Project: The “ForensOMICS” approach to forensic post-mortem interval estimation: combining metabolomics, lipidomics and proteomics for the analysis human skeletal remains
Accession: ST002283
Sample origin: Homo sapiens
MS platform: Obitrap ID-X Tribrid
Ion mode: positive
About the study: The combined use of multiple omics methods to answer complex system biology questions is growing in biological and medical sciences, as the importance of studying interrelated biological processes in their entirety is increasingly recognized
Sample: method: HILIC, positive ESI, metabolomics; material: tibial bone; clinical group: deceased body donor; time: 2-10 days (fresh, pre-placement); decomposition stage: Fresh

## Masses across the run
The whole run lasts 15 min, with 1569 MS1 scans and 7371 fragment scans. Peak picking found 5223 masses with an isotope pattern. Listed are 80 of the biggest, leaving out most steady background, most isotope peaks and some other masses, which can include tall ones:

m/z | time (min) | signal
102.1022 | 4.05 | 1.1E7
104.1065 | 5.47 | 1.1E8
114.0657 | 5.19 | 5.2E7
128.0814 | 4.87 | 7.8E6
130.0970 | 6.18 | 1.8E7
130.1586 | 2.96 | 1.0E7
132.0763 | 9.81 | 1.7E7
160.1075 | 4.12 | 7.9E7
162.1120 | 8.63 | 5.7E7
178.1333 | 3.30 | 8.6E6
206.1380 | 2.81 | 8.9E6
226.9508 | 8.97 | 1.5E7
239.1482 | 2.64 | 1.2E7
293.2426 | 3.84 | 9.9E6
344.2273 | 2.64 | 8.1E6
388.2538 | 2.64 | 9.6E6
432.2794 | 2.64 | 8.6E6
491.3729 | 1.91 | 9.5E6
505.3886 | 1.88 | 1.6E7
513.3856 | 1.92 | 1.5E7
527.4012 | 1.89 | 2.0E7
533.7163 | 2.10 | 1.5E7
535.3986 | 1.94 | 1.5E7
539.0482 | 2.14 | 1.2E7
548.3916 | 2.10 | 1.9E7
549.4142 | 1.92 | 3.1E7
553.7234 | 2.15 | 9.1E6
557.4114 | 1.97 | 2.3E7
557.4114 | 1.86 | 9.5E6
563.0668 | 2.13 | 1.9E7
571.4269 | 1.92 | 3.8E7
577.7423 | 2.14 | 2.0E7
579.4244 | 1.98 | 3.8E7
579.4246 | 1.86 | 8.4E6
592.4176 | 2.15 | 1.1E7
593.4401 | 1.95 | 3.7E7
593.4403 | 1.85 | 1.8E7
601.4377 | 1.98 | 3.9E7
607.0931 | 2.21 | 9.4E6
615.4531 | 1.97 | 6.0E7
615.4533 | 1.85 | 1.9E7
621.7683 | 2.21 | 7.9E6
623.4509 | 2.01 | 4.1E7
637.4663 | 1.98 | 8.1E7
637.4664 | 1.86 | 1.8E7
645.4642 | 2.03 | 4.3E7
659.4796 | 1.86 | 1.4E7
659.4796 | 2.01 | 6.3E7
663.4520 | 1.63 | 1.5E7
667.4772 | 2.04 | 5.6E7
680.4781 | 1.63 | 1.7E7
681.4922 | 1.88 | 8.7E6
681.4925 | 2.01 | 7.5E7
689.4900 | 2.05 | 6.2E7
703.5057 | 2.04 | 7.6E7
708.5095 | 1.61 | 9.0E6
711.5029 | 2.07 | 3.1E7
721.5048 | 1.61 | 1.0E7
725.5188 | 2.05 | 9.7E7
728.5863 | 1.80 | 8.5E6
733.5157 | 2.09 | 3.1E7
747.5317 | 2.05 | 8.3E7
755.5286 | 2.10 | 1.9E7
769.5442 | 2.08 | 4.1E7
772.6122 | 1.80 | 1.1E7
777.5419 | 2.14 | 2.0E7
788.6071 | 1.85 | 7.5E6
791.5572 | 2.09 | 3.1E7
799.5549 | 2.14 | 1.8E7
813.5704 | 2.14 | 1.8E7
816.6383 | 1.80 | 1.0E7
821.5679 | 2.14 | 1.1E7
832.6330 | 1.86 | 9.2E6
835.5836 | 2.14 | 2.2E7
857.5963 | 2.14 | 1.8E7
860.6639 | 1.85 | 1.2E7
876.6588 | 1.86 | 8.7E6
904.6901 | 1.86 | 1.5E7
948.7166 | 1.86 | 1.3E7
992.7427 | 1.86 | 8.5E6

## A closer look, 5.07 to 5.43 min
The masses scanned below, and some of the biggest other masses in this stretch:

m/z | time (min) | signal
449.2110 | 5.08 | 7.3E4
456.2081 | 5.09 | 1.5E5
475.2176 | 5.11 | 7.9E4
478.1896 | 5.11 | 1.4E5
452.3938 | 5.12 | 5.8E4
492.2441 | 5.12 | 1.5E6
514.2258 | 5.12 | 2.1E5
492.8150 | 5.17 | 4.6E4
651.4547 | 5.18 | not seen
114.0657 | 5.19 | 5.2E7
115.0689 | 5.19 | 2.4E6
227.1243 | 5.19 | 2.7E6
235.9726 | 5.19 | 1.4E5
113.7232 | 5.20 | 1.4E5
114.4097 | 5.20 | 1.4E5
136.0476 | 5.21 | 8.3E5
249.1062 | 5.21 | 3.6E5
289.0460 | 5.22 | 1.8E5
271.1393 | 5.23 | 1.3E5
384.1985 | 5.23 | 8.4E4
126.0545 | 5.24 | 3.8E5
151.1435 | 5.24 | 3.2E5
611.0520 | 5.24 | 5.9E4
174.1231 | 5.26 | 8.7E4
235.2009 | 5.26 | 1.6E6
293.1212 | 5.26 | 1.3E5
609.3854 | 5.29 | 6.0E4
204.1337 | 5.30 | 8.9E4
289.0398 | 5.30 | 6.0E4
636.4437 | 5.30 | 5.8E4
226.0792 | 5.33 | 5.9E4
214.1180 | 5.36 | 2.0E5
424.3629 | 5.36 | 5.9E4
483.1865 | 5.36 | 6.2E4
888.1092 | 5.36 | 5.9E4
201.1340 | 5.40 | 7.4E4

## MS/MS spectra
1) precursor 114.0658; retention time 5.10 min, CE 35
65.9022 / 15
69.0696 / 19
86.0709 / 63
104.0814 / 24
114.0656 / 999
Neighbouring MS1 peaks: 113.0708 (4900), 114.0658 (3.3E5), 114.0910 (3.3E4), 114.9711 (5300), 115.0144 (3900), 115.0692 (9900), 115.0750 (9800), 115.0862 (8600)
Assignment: The ion is C4H8N3O+. Possibly formed in the source.
Peak assignments: 86.0709: C3H8N3+ loss of CO | 114.0656: C4H8N3O+ precursor

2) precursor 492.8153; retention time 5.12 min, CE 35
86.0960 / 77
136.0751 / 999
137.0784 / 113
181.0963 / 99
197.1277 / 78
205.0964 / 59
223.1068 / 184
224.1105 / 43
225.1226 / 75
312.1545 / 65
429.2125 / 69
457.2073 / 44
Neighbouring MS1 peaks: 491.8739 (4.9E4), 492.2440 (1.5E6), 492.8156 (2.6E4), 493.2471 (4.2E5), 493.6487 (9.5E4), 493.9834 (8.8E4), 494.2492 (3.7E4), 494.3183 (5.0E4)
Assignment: Likely inorganic or metal-containing ion. This scan alone may not settle the call. The spectrum may be mixed.

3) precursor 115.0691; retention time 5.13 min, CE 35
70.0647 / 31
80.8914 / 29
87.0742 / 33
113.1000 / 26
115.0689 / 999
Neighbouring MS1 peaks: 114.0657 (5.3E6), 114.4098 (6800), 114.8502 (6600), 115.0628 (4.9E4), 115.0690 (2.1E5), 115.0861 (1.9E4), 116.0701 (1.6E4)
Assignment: The ion is C4H8N3O+. The selected precursor is its M+1 isotope peak.

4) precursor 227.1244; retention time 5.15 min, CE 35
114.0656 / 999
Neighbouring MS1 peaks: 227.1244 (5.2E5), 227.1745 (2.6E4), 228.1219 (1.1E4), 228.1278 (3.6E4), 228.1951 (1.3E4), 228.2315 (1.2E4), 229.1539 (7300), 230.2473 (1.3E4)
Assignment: Elutes with scan 1, and the two masses fit one molecule, C4H7N3O, as [M+H]+ there and [2M+H]+ here. That would make the ion C8H15N6O2+.
Peak assignments: 114.0656: C4H8N3O+ loss of C4H7N3O

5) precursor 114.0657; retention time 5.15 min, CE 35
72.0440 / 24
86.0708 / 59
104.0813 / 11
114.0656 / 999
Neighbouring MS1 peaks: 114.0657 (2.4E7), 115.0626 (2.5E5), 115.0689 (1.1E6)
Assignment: The ion is C4H8N3O+. Possibly formed in the source.
Peak assignments: 72.0440: C3H6NO+ loss of CH2N2 | 86.0708: C3H8N3+ loss of CO | 114.0656: C4H8N3O+ precursor

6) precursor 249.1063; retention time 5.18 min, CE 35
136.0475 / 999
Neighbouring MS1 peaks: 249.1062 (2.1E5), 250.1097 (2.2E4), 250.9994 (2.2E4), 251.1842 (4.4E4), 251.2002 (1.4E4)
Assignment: Comes out with scan 1, and together they fit one molecule, C4H7N3O, as [M+H]+ there and [2M+Na]+ here. The ion is then C8H14N6NaO2+.
Peak assignments: 136.0475: C4H7N3NaO+ loss of C4H7N3O

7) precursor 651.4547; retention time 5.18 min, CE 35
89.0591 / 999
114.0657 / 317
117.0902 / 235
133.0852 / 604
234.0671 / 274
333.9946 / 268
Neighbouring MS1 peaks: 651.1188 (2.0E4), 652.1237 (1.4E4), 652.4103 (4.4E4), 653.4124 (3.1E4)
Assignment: Formula: undetermined. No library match.

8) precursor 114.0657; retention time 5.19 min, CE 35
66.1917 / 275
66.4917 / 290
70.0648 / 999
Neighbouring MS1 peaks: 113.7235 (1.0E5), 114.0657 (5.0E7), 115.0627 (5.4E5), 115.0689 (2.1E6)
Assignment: The ion is C4H8N3O+. This scan alone may not settle the call.

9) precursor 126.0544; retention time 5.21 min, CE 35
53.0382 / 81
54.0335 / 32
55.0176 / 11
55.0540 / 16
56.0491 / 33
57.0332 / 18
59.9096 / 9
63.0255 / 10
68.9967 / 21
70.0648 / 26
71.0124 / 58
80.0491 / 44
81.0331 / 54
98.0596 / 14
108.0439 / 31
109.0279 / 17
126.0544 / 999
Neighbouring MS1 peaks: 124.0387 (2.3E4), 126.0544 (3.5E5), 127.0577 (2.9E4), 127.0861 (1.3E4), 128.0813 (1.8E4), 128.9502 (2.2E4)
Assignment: The ion is C6H8NO2+.
Peak assignments: 53.0382: C4H5+ loss of C2H3NO2 | 54.0335: C3H4N+ loss of C3H4O2 | 55.0176: C3H3O+ loss of C3H5NO | 55.0540: C4H7+ loss of C2HNO2 | 56.0491: C3H6N+ loss of C3H2O2 | 57.0332: C3H5O+ loss of C3H3NO | 68.9967: C3HO2+ loss of C3H7N | 70.0648: C4H8N+ loss of C2O2 | 71.0124: C3H3O2+ loss of C3H5N | 80.0491: C5H6N+ loss of CH2O2 | 81.0331: C5H5O+ loss of CH3NO | 98.0596: C5H8NO+ loss of CO | 108.0439: C6H6NO+ loss of H2O | 109.0279: C6H5O2+ loss of NH3 | 126.0544: C6H8NO2+ precursor

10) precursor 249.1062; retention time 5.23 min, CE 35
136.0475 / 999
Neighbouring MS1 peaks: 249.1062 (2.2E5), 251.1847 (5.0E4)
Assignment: Appears at about the same time as scan 1, and the two masses fit one molecule, C4H7N3O, as [M+H]+ there and [2M+Na]+ here. So this ion is probably C8H14N6NaO2+.
Peak assignments: 136.0475: C4H7N3NaO+ loss of C4H7N3O

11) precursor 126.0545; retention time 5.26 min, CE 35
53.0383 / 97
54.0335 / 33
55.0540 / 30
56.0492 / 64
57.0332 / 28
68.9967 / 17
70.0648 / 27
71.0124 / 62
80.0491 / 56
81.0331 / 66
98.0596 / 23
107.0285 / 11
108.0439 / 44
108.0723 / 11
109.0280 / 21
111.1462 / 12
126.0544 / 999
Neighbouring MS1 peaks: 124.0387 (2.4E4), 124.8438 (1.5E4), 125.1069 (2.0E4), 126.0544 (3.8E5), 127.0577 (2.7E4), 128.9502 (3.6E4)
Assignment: The ion is C6H8NO2+.
Peak assignments: 53.0383: C4H5+ loss of C2H3NO2 | 54.0335: C3H4N+ loss of C3H4O2 | 55.0540: C4H7+ loss of C2HNO2 | 56.0492: C3H6N+ loss of C3H2O2 | 57.0332: C3H5O+ loss of C3H3NO | 68.9967: C3HO2+ loss of C3H7N | 70.0648: C4H8N+ loss of C2O2 | 71.0124: C3H3O2+ loss of C3H5N | 80.0491: C5H6N+ loss of CH2O2 | 81.0331: C5H5O+ loss of CH3NO | 98.0596: C5H8NO+ loss of CO | 108.0439: C6H6NO+ loss of H2O | 109.0280: C6H5O2+ loss of NH3 | 126.0544: C6H8NO2+ precursor

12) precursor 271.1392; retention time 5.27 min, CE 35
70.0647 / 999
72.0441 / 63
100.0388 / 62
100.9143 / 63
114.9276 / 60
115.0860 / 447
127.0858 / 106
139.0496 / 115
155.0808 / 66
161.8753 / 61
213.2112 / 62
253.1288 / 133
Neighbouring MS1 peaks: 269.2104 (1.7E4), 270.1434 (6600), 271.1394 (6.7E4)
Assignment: Likely formula C11H18N4O4 ([M+H]+, ion C11H19N4O4+).
Possible structures for C11H18N4O4 [M+H]+ (probability): CC(=O)NCC(=O)NCC(=O)N1CCCC1C(N)=O (in silico) 0.19 | none of these 0.81
Peak assignments: 70.0647: C4H8N+ | 72.0441: C3H6NO+ loss of C8H13N3O3 | 100.0388: C4H6NO2+ loss of C7H13N3O2 | 115.0860: C5H11N2O+ loss of C6H8N2O3 | 127.0858: C6H11N2O+ loss of C5H8N2O3 | 139.0496: C6H7N2O2+ loss of C5H12N2O2 | 155.0808: C7H11N2O2+ loss of C4H8N2O2 | 253.1288: C11H17N4O3+ loss of H2O

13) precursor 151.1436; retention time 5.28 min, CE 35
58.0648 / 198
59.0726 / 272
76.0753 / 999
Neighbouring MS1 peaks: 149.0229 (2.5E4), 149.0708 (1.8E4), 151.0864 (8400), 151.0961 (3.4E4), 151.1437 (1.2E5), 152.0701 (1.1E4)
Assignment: The ion is C6H19N2O2+. Likely class: Organonitrogen compounds.
Peak assignments: 58.0648: C3H8N+ | 76.0753: C3H10NO+ loss of C3H9NO

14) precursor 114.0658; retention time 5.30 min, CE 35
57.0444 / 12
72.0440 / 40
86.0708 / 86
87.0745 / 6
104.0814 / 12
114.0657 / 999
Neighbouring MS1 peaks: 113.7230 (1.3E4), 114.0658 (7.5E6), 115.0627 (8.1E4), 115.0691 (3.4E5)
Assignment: The ion is C4H8N3O+. Possibly formed in the source.
Peak assignments: 57.0444: C2H5N2+ loss of C2H3NO | 72.0440: C3H6NO+ loss of CH2N2 | 86.0708: C3H8N3+ loss of CO | 114.0657: C4H8N3O+ precursor

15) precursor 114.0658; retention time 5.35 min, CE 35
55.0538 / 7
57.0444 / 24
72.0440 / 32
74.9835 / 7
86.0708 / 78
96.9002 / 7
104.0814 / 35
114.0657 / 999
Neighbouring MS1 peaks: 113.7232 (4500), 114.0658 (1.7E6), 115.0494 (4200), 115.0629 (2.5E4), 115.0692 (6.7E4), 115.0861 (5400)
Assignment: The ion is C4H8N3O+.
Possible structures (probability): Creatinine, Cn1cc(O)nc1N as [M+H]+ 0.14 | Creatine, CN(CC(=O)O)C(=N)N as [M+H-H2O]+ 0.12 | none of these 0.74
Peak assignments: 57.0444: C2H5N2+ loss of C2H3NO | 72.0440: C3H6NO+ loss of CH2N2 | 86.0708: C3H8N3+ loss of CO | 114.0657: C4H8N3O+ precursor

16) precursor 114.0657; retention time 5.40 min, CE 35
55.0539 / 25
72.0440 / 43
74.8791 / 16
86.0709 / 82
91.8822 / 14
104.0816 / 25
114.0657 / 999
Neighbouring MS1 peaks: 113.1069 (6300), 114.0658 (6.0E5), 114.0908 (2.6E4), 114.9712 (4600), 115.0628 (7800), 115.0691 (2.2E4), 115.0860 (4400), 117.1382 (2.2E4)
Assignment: The ion is C4H8N3O+.
Possible structures (probability): Creatinine, Cn1cc(O)nc1N as [M+H]+ 0.14 | Creatine, CN(CC(=O)O)C(=N)N as [M+H-H2O]+ 0.12 | none of these 0.74
Peak assignments: 72.0440: C3H6NO+ loss of CH2N2 | 86.0709: C3H8N3+ loss of CO | 114.0657: C4H8N3O+ precursor

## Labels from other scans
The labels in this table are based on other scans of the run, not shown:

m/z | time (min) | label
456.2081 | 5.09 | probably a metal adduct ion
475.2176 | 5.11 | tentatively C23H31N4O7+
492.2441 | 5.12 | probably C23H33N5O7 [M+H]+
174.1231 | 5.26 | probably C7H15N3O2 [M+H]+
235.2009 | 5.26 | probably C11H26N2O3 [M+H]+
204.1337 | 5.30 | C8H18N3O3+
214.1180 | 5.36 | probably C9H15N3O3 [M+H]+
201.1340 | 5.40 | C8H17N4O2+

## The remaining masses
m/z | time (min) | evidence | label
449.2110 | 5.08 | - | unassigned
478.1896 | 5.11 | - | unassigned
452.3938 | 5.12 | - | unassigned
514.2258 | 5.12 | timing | probably [M+Na]+ of the molecule that gives 492.2441 (C23H33N5O7)
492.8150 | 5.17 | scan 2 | probably an inorganic or metal-containing ion
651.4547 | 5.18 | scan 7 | unassigned
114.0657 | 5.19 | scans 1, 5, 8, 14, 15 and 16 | C4H8N3O+, which with 136.0476, 227.1243 and 249.1062 fits [M+H]+ of C4H7N3O
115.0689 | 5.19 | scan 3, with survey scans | probably an isotope peak of 114.0657
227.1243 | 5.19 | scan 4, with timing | probably [2M+H]+ of the molecule that gives 114.0657 (C4H7N3O)
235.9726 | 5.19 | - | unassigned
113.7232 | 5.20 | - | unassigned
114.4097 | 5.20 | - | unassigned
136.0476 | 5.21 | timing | probably [M+Na]+ of the molecule that gives 114.0657 (C4H7N3O)
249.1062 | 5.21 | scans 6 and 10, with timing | probably [2M+Na]+ of the molecule that gives 114.0657 (C4H7N3O)
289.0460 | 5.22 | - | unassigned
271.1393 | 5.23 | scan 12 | probably C11H18N4O4 [M+H]+
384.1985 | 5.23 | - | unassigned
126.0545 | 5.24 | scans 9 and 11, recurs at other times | C6H8NO2+ (perhaps background, or a peak's tail)
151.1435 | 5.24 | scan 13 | C6H19N2O2+
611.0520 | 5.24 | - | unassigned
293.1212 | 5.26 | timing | probably [M+Na]+ of the molecule that gives 271.1393 (C11H18N4O4)
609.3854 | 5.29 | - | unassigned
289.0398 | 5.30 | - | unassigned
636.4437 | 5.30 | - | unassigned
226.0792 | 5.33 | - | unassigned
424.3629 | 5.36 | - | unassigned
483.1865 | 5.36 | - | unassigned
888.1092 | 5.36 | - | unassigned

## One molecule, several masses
- At 5.12 min, 2 masses probably come from one molecule, C23H33N5O7: 492.2441 [M+H]+ and 514.2258 [M+Na]+.
- At 5.19 min, 4 masses probably come from one molecule, C4H7N3O: 114.0657 [M+H]+, 136.0476 [M+Na]+, 227.1243 [2M+H]+ and 249.1062 [2M+Na]+.
- At 5.23 min, 2 masses probably come from one molecule, C11H18N4O4: 271.1393 [M+H]+ and 293.1212 [M+Na]+.